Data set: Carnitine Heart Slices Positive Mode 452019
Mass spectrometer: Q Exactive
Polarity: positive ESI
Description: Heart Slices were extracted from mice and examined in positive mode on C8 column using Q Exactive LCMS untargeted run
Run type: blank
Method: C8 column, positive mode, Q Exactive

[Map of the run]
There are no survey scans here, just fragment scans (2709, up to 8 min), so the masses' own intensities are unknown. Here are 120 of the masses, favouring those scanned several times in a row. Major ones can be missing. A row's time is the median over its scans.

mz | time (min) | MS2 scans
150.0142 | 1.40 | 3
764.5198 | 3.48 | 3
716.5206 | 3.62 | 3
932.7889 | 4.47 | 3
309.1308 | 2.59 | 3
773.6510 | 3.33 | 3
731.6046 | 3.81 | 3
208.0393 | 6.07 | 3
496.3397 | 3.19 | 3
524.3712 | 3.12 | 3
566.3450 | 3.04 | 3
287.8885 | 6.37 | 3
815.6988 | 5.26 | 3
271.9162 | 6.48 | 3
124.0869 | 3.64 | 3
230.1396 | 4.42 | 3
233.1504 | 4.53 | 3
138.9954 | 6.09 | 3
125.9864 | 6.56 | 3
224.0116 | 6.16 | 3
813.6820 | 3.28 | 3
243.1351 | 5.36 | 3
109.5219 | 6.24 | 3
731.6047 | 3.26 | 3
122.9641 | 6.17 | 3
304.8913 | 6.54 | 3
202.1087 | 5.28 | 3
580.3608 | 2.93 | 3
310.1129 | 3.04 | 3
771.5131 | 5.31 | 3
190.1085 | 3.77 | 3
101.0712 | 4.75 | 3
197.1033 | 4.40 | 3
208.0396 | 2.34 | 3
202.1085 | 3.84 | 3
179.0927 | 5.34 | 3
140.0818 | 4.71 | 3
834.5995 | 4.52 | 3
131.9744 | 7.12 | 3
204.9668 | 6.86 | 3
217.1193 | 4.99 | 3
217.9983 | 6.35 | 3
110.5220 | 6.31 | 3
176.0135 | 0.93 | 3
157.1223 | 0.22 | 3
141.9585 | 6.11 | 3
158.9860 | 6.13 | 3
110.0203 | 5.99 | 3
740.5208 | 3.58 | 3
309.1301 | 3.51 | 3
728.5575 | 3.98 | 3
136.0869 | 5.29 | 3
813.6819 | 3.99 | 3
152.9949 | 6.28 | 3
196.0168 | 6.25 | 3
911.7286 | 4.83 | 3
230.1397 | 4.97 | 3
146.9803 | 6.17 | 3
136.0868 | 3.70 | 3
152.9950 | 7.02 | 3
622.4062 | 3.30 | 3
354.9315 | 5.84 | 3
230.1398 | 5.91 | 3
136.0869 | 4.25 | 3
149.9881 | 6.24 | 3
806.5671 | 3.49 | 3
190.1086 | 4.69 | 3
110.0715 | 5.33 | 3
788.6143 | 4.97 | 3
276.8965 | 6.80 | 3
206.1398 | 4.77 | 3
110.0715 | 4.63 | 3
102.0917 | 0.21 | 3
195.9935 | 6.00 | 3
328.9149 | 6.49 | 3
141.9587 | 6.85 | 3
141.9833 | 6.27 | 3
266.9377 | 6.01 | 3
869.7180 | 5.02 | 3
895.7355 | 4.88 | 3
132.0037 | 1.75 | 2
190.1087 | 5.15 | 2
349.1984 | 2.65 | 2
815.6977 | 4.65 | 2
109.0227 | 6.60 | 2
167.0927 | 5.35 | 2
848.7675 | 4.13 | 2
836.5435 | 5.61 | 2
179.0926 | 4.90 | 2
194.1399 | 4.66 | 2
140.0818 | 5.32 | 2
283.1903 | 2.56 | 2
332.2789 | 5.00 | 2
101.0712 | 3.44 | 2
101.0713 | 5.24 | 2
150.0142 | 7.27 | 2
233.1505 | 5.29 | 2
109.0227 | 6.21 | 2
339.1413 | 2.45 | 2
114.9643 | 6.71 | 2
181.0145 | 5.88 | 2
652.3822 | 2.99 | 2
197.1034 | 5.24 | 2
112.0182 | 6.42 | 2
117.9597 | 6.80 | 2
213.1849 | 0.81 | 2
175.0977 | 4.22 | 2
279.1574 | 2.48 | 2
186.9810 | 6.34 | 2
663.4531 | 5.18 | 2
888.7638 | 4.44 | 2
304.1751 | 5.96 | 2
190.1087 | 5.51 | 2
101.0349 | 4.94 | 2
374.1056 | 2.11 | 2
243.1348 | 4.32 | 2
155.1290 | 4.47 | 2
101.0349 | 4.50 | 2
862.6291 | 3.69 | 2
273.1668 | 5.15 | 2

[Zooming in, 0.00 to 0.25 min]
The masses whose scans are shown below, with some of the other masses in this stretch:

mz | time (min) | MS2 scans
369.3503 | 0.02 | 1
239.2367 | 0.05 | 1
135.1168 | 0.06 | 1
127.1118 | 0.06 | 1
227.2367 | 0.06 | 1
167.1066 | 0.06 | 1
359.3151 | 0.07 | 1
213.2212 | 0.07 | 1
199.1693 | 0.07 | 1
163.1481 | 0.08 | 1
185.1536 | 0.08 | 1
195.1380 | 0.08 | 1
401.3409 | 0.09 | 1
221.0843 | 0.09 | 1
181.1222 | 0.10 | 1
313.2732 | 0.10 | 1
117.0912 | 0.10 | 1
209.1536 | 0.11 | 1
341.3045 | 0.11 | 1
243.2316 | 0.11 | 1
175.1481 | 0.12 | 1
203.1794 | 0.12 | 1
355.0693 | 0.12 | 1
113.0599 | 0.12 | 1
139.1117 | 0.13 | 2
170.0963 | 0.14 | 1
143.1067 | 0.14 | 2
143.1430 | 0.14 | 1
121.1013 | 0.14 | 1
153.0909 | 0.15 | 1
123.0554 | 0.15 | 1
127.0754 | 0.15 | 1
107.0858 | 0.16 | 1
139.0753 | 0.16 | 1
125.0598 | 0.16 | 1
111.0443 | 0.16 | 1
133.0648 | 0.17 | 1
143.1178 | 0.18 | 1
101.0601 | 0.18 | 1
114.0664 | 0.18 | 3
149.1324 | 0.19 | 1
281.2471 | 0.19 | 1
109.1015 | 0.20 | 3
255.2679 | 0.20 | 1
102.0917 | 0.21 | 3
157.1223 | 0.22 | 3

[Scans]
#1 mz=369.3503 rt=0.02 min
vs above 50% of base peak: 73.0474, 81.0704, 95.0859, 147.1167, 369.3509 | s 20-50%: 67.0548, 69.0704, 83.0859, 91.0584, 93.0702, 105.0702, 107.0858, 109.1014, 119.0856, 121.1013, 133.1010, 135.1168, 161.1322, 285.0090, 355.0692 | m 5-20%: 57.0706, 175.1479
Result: Ion formula C27H45+; adduct and structure open. Likely class: Steroids and steroid derivatives.
Candidates, with the chance of each: Cholestan-3-One, CC(C)CCCC(C)C1CCC2C3CCC4CC(=O)CCC4(C)C3CCC12C as [M+H-H2O]+: 0.18; 5-beta-cholestan-3-beta,6-beta-diol, CC(C)CCCC(C)C1CCC2C3CC(O)C4CC(O)CCC4(C)C3CCC12C as [M+H-2H2O]+: 0.07; 5beta-cholestane-3alpha,7alpha-diol, CC(C)CCCC(C)C1CCC2C3C(O)CC4CC(O)CCC4(C)C3CCC12C as [M+H-2H2O]+: 0.06; 5alpha-Hydroxycholesterol, CC(C)CCCC(C)C1CCC2C3CCC4(O)CC(O)CCC4(C)C3CCC12C as [M+H-2H2O]+: 0.06; CC(C)CCCC(C)C1CCC2C3CCC4CC(O)CC(O)C4(C)C3CCC12C as [M+H-2H2O]+: 0.05; not listed: 0.58
Annotated peaks: 57.0706: C4H9+; 67.0548: C5H7+; 69.0704: C5H9+; 81.0704: C6H9+; 83.0859: C6H11+; 93.0702: C7H9+; 95.0859: C7H11+; 105.0702: C8H9+; 107.0858: C8H11+; 109.1014: C8H13+; 119.0856: C9H11+; 121.1013: C9H13+; 133.1010: C10H13+; 135.1168: C10H15+; 147.1167: C11H15+; 161.1322: C12H17+; 175.1479: C13H19+ (loss of C14H26); 369.3509: C27H45+ precursor

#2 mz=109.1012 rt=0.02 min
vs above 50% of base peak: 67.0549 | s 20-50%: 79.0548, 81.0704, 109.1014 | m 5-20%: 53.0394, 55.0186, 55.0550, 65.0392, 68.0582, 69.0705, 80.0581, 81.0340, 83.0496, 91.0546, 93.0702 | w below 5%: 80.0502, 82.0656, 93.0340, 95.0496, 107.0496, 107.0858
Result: Ion formula C8H13+; adduct and structure open.
Annotated peaks: 53.0394: C4H5+ (loss of C4H8); 55.0550: C4H7+ (loss of C4H6); 65.0392: C5H5+ (loss of C3H8); 67.0549: C5H7+ (loss of C3H6); 69.0705: C5H9+ (loss of C3H4); 79.0548: C6H7+ (loss of C2H6); 81.0704: C6H9+ (loss of C2H4); 93.0702: C7H9+ (loss of CH4); 109.1014: C8H13+ precursor

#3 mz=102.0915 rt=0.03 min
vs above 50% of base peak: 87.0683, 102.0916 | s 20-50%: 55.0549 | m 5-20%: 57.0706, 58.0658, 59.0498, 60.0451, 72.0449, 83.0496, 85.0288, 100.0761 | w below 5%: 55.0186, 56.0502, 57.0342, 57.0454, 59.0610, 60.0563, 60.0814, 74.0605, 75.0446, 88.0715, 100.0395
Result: Ion formula probably C5H12NO+.
Annotated peaks: 55.0549: C4H7+ (loss of CH5NO); 57.0342: C3H5O+ (loss of C2H7N); 57.0706: C4H9+ (loss of CH3NO); 58.0658: C3H8N+ (loss of C2H4O); 59.0498: C3H7O+ (loss of C2H5N); 60.0451: C2H6NO+ (loss of C3H6); 72.0449: C3H6NO+ (loss of C2H6); 102.0916: C5H12NO+ precursor

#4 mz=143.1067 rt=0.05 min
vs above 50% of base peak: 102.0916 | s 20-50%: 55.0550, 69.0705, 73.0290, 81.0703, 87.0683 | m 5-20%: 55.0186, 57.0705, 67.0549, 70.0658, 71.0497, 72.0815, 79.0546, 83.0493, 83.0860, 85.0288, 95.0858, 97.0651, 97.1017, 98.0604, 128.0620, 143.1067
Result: Neutral losses: C2H6O to 97.0651, C2H4O2 to 83.0860. By mass alone: 102.0916 C5H12NO+, 98.0604 C5H8NO+, 97.1017 C7H13+, 97.0651 C6H9O+, 95.0858 C7H11+, 85.0288 C4H5O2+, 83.0860 C6H11+, 83.0493 C5H7O+, 81.0703 C6H9+, 73.0290 C3H5O2+, 72.0815 C4H10N+, 71.0497 C4H7O+, 70.0658 C4H8N+, 69.0705 C5H9+, 67.0549 C5H7+, 57.0705 C4H9+, 55.0550 C4H7+, 55.0186 C3H3O+.

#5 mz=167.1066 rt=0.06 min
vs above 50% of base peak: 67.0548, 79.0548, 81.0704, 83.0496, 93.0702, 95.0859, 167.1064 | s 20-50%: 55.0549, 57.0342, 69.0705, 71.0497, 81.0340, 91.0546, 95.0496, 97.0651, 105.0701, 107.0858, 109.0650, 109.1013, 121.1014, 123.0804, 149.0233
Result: Neutral losses: CH2O2 to 121.1014, C2H4O2 to 107.0858. By mass alone: 121.1014 C9H13+, 109.1013 C8H13+, 107.0858 C8H11+, 105.0701 C8H9+, 97.0651 C6H9O+, 95.0859 C7H11+, 95.0496 C6H7O+, 93.0702 C7H9+, 91.0546 C7H7+, 83.0496 C5H7O+, 81.0704 C6H9+, 81.0340 C5H5O+, 79.0548 C6H7+, 71.0497 C4H7O+, 69.0705 C5H9+, 67.0548 C5H7+, 57.0342 C3H5O+, 55.0549 C4H7+. Commonly read as 91.0546 (benzyl or tropylium), though other structures fit.

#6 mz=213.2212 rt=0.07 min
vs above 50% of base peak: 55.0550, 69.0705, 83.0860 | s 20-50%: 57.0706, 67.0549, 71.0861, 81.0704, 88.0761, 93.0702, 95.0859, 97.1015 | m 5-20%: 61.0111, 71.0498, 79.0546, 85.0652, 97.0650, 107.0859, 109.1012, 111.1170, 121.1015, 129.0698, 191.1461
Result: Likely formula C14H28O ([M+H]+, ion C14H29O+). Likely class: Fatty Acyls.
Annotated peaks: 55.0550: C4H7+ (loss of C10H22O); 57.0706: C4H9+ (loss of C10H20O); 67.0549: C5H7+; 69.0705: C5H9+ (loss of C9H20O); 71.0498: C4H7O+ (loss of C10H22); 71.0861: C5H11+ (loss of C9H18O); 81.0704: C6H9+; 83.0860: C6H11+ (loss of C8H18O); 85.0652: C5H9O+ (loss of C9H20); 95.0859: C7H11+; 97.1015: C7H13+ (loss of C7H16O); 109.1012: C8H13+; 111.1170: C8H15+ (loss of C6H14O)

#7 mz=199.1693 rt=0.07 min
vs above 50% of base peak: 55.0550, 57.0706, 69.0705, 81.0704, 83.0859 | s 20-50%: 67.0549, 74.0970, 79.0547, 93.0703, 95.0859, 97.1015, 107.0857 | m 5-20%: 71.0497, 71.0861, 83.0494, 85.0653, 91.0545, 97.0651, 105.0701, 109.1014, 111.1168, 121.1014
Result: Likely formula C12H22O2 ([M+H]+, ion C12H23O2+).
Annotated peaks: 55.0550: C4H7+ (loss of C8H16O2); 57.0706: C4H9+ (loss of C8H14O2); 67.0549: C5H7+ (loss of C7H16O2); 69.0705: C5H9+ (loss of C7H14O2); 71.0497: C4H7O+ (loss of C8H16O); 71.0861: C5H11+ (loss of C7H12O2); 79.0547: C6H7+; 81.0704: C6H9+ (loss of C6H14O2); 83.0494: C5H7O+ (loss of C7H16O); 83.0859: C6H11+ (loss of C6H12O2); 85.0653: C5H9O+ (loss of C7H14O); 91.0545: C7H7+; 93.0703: C7H9+; 95.0859: C7H11+ (loss of C5H12O2); 97.0651: C6H9O+ (loss of C6H14O); 97.1015: C7H13+ (loss of C5H10O2); 105.0701: C8H9+; 107.0857: C8H11+; 109.1014: C8H13+ (loss of C4H10O2); 111.1168: C8H15+ (loss of C4H8O2); 121.1014: C9H13+

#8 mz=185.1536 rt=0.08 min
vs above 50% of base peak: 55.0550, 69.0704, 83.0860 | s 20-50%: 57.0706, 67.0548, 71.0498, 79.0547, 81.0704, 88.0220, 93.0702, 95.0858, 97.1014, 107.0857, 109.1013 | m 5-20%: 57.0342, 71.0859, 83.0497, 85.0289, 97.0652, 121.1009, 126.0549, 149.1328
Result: Likely formula C11H20O2 ([M+H]+, ion C11H21O2+).
Annotated peaks: 55.0550: C4H7+ (loss of C7H14O2); 57.0342: C3H5O+ (loss of C8H16O); 57.0706: C4H9+ (loss of C7H12O2); 67.0548: C5H7+ (loss of C6H14O2); 69.0704: C5H9+ (loss of C6H12O2); 71.0498: C4H7O+ (loss of C7H14O); 71.0859: C5H11+ (loss of C6H10O2); 79.0547: C6H7+; 81.0704: C6H9+ (loss of C5H12O2); 83.0497: C5H7O+ (loss of C6H14O); 83.0860: C6H11+ (loss of C5H10O2); 85.0289: C4H5O2+ (loss of C7H16); 93.0702: C7H9+; 95.0858: C7H11+ (loss of C4H10O2); 97.0652: C6H9O+ (loss of C5H12O); 97.1014: C7H13+ (loss of C4H8O2); 107.0857: C8H11+; 109.1013: C8H13+ (loss of C3H8O2); 121.1009: C9H13+; 149.1328: C11H17+ (loss of 2 H2O)

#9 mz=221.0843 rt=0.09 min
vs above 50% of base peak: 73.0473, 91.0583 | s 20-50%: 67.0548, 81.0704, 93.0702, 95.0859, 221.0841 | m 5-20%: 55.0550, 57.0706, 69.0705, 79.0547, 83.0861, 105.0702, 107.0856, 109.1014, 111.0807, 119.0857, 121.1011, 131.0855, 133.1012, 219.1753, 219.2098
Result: By mass alone: 133.1012 C10H13+, 131.0855 C10H11+, 119.0857 C9H11+, 111.0807 C7H11O+, 109.1014 C8H13+, 107.0856 C8H11+, 105.0702 C8H9+, 95.0859 C7H11+, 93.0702 C7H9+, 83.0861 C6H11+, 81.0704 C6H9+, 79.0547 C6H7+, 69.0705 C5H9+, 67.0548 C5H7+, 57.0706 C4H9+, 55.0550 C4H7+.

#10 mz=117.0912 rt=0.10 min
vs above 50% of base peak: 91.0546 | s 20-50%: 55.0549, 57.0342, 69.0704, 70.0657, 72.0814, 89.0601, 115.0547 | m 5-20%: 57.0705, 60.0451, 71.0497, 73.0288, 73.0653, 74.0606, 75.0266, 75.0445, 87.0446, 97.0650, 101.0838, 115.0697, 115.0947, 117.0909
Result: Neutral losses: C2H4 to 89.0601, C3H6 to 75.0445, C2H6O to 71.0497, C2H4O2 to 57.0705. By mass alone: 89.0601 C4H9O2+, 87.0446 C4H7O2+, 75.0445 C3H7O2+, 74.0606 C3H8NO+, 73.0653 C4H9O+, 73.0288 C3H5O2+, 72.0814 C4H10N+, 71.0497 C4H7O+, 70.0657 C4H8N+, 69.0704 C5H9+, 60.0451 C2H6NO+, 57.0705 C4H9+, 57.0342 C3H5O+, 55.0549 C4H7+. Commonly read as 89.0601 (polyethylene glycol unit), 70.0657 (proline immonium), though other structures fit.

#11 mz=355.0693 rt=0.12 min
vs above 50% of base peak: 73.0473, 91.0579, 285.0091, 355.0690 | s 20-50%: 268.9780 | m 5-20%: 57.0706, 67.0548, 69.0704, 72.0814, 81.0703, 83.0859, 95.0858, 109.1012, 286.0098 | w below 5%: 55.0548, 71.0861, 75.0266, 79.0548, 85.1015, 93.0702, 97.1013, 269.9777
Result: Reads as siloxane background ion.

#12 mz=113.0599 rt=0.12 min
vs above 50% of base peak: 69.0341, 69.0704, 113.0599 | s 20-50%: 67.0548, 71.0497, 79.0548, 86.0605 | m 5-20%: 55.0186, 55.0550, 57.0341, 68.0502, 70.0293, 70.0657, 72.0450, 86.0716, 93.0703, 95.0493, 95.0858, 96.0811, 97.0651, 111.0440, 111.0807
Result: Ion formula probably C6H9O2+. Possibly formed in the source.
Annotated peaks: 55.0186: C3H3O+ (loss of C3H6O); 55.0550: C4H7+ (loss of C2H2O2); 57.0341: C3H5O+ (loss of C3H4O); 67.0548: C5H7+ (loss of CH2O2); 69.0341: C4H5O+ (loss of C2H4O); 69.0704: C5H9+ (loss of CO2); 71.0497: C4H7O+ (loss of C2H2O); 95.0493: C6H7O+ (loss of H2O); 113.0599: C6H9O2+ precursor

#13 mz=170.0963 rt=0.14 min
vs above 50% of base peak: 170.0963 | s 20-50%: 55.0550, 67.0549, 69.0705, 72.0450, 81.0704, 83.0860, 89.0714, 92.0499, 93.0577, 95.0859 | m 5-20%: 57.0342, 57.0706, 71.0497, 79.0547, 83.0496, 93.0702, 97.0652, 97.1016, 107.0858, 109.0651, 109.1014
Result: Ion formula C12H12N+; adduct and structure open.

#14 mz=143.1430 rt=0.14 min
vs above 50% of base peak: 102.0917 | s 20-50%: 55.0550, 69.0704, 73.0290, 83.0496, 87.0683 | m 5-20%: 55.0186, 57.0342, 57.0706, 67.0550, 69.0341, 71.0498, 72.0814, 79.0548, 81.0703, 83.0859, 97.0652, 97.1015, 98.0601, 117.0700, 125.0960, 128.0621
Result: Likely formula C9H18O ([M+H]+, ion C9H19O+). Much of the strong signal is not assigned to this ion.

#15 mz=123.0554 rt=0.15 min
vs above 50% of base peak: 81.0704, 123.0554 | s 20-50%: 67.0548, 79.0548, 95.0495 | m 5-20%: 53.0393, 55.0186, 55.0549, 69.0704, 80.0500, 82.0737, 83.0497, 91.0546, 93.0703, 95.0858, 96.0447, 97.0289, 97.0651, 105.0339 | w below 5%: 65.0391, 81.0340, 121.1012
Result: Ion formula C6H7N2O+; adduct and structure open.

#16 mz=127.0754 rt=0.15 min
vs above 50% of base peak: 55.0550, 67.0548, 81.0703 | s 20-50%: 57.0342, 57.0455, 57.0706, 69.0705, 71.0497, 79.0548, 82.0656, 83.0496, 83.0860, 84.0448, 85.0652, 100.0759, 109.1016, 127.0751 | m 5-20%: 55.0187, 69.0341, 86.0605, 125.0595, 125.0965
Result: Neutral losses: C2H2O to 85.0652, CO2 to 83.0860, CH2O2 to 81.0703, C2H4O2 to 67.0548. By mass alone: 86.0605 C4H8NO+, 85.0652 C5H9O+, 84.0448 C4H6NO+, 83.0860 C6H11+, 83.0496 C5H7O+, 82.0656 C5H8N+, 81.0703 C6H9+, 79.0548 C6H7+, 71.0497 C4H7O+, 69.0705 C5H9+, 69.0341 C4H5O+, 67.0548 C5H7+, 57.0706 C4H9+, 57.0455 C2H5N2+, 57.0342 C3H5O+, 55.0550 C4H7+, 55.0187 C3H3O+. Commonly read as 84.0448 (glutamate or glutamine fragment), though other structures fit.

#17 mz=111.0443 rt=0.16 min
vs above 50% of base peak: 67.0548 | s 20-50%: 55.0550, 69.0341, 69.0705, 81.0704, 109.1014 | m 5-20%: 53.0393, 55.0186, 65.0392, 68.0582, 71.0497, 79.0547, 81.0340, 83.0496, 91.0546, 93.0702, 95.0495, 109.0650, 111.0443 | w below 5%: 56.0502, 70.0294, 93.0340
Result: Likely formula C6H6O2 ([M+H]+, ion C6H7O2+).
Candidates for C6H6O2 [M+H]+, with the chance of each: Hydroquinone, Oc1ccc(O)cc1: 0.16; Catechol, Oc1ccccc1O: 0.05; Resorcinol, Oc1cccc(O)c1: 0.04; not listed: 0.75
Annotated peaks: 53.0393: C4H5+ (loss of C2H2O2); 55.0186: C3H3O+ (loss of C3H4O); 55.0550: C4H7+ (loss of C2O2); 65.0392: C5H5+ (loss of CH2O2); 67.0548: C5H7+ (loss of CO2); 69.0341: C4H5O+ (loss of C2H2O); 81.0340: C5H5O+ (loss of CH2O); 83.0496: C5H7O+ (loss of CO); 93.0340: C6H5O+ (loss of H2O); 111.0443: C6H7O2+ precursor

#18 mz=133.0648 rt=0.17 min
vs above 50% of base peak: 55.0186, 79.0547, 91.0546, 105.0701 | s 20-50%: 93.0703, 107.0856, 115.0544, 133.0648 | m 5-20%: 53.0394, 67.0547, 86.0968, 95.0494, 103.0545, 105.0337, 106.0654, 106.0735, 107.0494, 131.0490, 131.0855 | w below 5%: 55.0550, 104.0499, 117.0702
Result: Neutral losses: H2O to 115.0544, CO to 105.0701, C2H2O to 91.0546, C6H6 to 55.0186. By mass alone: 115.0544 C9H7+, 105.0701 C8H9+, 103.0545 C8H7+, 93.0703 C7H9+, 91.0546 C7H7+, 86.0968 C5H12N+, 79.0547 C6H7+, 67.0547 C5H7+, 55.0186 C3H3O+, 53.0394 C4H5+. Commonly read as 91.0546 (benzyl or tropylium), though other structures fit.

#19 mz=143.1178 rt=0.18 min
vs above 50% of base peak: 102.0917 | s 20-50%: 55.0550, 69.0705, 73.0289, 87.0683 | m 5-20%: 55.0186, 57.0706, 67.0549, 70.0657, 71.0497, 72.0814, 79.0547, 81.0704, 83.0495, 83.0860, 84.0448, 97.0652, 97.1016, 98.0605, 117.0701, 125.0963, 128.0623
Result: Ion formula probably C7H15N2O+.
Annotated peaks: 55.0186: C3H3O+ (loss of C4H12N2); 55.0550: C4H7+ (loss of C3H8N2O); 57.0706: C4H9+ (loss of C3H6N2O); 67.0549: C5H7+ (loss of C2H8N2O); 69.0705: C5H9+ (loss of C2H6N2O); 70.0657: C4H8N+ (loss of C3H7NO); 71.0497: C4H7O+ (loss of C3H8N2); 72.0814: C4H10N+ (loss of C3H5NO); 79.0547: C6H7+; 81.0704: C6H9+ (loss of CH6N2O); 83.0495: C5H7O+ (loss of C2H8N2); 83.0860: C6H11+ (loss of CH4N2O); 84.0448: C4H6NO+ (loss of C3H9N); 97.0652: C6H9O+ (loss of CH6N2); 98.0605: C5H8NO+ (loss of C2H7N); 102.0917: C5H12NO+ (loss of C2H3N)

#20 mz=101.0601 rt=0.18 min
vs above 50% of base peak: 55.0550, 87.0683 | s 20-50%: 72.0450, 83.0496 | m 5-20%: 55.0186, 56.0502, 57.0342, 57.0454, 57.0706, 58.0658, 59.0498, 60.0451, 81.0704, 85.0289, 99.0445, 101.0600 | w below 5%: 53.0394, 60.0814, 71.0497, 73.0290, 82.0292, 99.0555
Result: Ion formula C5H9O2+; adduct and structure open. This scan alone may not settle the call.

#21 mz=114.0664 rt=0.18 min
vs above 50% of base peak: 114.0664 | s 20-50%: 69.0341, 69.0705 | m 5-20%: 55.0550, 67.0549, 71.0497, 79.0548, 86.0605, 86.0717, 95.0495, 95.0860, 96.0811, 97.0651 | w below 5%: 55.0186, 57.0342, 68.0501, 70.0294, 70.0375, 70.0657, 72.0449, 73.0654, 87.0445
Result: Likely formula C4H7N3O ([M+H]+, ion C4H8N3O+).

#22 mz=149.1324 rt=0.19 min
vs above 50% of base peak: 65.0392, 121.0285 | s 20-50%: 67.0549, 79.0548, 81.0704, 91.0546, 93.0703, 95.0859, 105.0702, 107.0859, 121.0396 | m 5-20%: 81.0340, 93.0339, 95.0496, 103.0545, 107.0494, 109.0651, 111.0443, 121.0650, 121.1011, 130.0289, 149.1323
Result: Ion formula C11H17+; adduct and structure open.
Annotated peaks: 65.0392: C5H5+ (loss of C6H12); 67.0549: C5H7+ (loss of C6H10); 79.0548: C6H7+ (loss of C5H10); 81.0704: C6H9+ (loss of C5H8); 91.0546: C7H7+ (loss of C4H10); 93.0703: C7H9+ (loss of C4H8); 95.0859: C7H11+ (loss of C4H6); 105.0702: C8H9+ (loss of C3H8); 107.0859: C8H11+ (loss of C3H6); 121.1011: C9H13+ (loss of C2H4); 149.1323: C11H17+ precursor

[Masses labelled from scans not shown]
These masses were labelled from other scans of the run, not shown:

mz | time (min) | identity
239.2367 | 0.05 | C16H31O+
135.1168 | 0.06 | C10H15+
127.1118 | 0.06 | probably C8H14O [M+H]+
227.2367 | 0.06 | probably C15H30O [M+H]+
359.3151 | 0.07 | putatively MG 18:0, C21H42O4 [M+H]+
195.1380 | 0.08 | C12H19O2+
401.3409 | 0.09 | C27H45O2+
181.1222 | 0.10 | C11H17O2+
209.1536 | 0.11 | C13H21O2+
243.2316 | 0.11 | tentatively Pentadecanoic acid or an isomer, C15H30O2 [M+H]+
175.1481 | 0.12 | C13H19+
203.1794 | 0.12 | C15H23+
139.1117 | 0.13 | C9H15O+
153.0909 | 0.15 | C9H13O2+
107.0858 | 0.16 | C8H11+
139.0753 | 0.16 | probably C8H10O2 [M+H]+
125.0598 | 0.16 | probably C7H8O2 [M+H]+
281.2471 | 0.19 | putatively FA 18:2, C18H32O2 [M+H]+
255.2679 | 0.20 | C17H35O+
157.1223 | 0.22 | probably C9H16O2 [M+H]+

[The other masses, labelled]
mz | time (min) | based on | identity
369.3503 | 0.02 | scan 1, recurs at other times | C27H45+ (perhaps background, or a peak's tail)
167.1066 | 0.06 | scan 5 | not assigned
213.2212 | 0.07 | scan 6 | probably C14H28O [M+H]+
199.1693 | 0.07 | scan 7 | probably C12H22O2 [M+H]+
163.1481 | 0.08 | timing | probably [M+H-2H2O]+ of the molecule that gives 199.1693 (C12H22O2)
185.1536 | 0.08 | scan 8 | probably C11H20O2 [M+H]+
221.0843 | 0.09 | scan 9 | not assigned
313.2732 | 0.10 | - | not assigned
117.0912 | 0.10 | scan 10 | not assigned
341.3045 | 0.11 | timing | probably [M+H-H2O]+ of the molecule that gives 359.3151 (putatively MG 18:0)
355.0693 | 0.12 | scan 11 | probably a siloxane background ion
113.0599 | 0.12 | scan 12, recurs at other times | tentatively C6H9O2+ (perhaps background, or a peak's tail)
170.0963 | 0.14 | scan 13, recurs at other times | probably C12H12N+ (perhaps background, or a peak's tail)
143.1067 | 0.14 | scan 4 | not assigned
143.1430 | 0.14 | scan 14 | probably C9H18O [M+H]+ (the spectrum may be mixed)
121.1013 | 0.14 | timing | probably [M+H-2H2O]+ of the molecule that gives 157.1223 (C9H16O2)
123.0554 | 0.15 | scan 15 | probably C6H7N2O+
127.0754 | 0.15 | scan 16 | not assigned
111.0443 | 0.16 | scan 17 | probably C6H6O2 [M+H]+
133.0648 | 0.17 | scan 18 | not assigned
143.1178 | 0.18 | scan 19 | tentatively C7H15N2O+
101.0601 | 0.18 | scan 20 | probably C5H9O2+
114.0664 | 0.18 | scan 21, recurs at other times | probably C4H7N3O [M+H]+ (perhaps background, or a peak's tail)
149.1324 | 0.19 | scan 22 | C11H17+
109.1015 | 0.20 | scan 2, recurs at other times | C8H13+ (perhaps background, or a peak's tail)
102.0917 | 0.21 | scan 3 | tentatively C5H12NO+

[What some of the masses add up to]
- At 0.07 min, 2 masses probably come from one molecule, putatively MG 18:0 (C21H42O4): 359.3151 [M+H]+ and 341.3045 [M+H-H2O]+.
- At 0.07 min, 2 masses probably come from one molecule, C12H22O2: 199.1693 [M+H]+ and 163.1481 [M+H-2H2O]+.
- At 0.22 min, 2 masses probably come from one molecule, C9H16O2: 157.1223 [M+H]+ and 121.1013 [M+H-2H2O]+.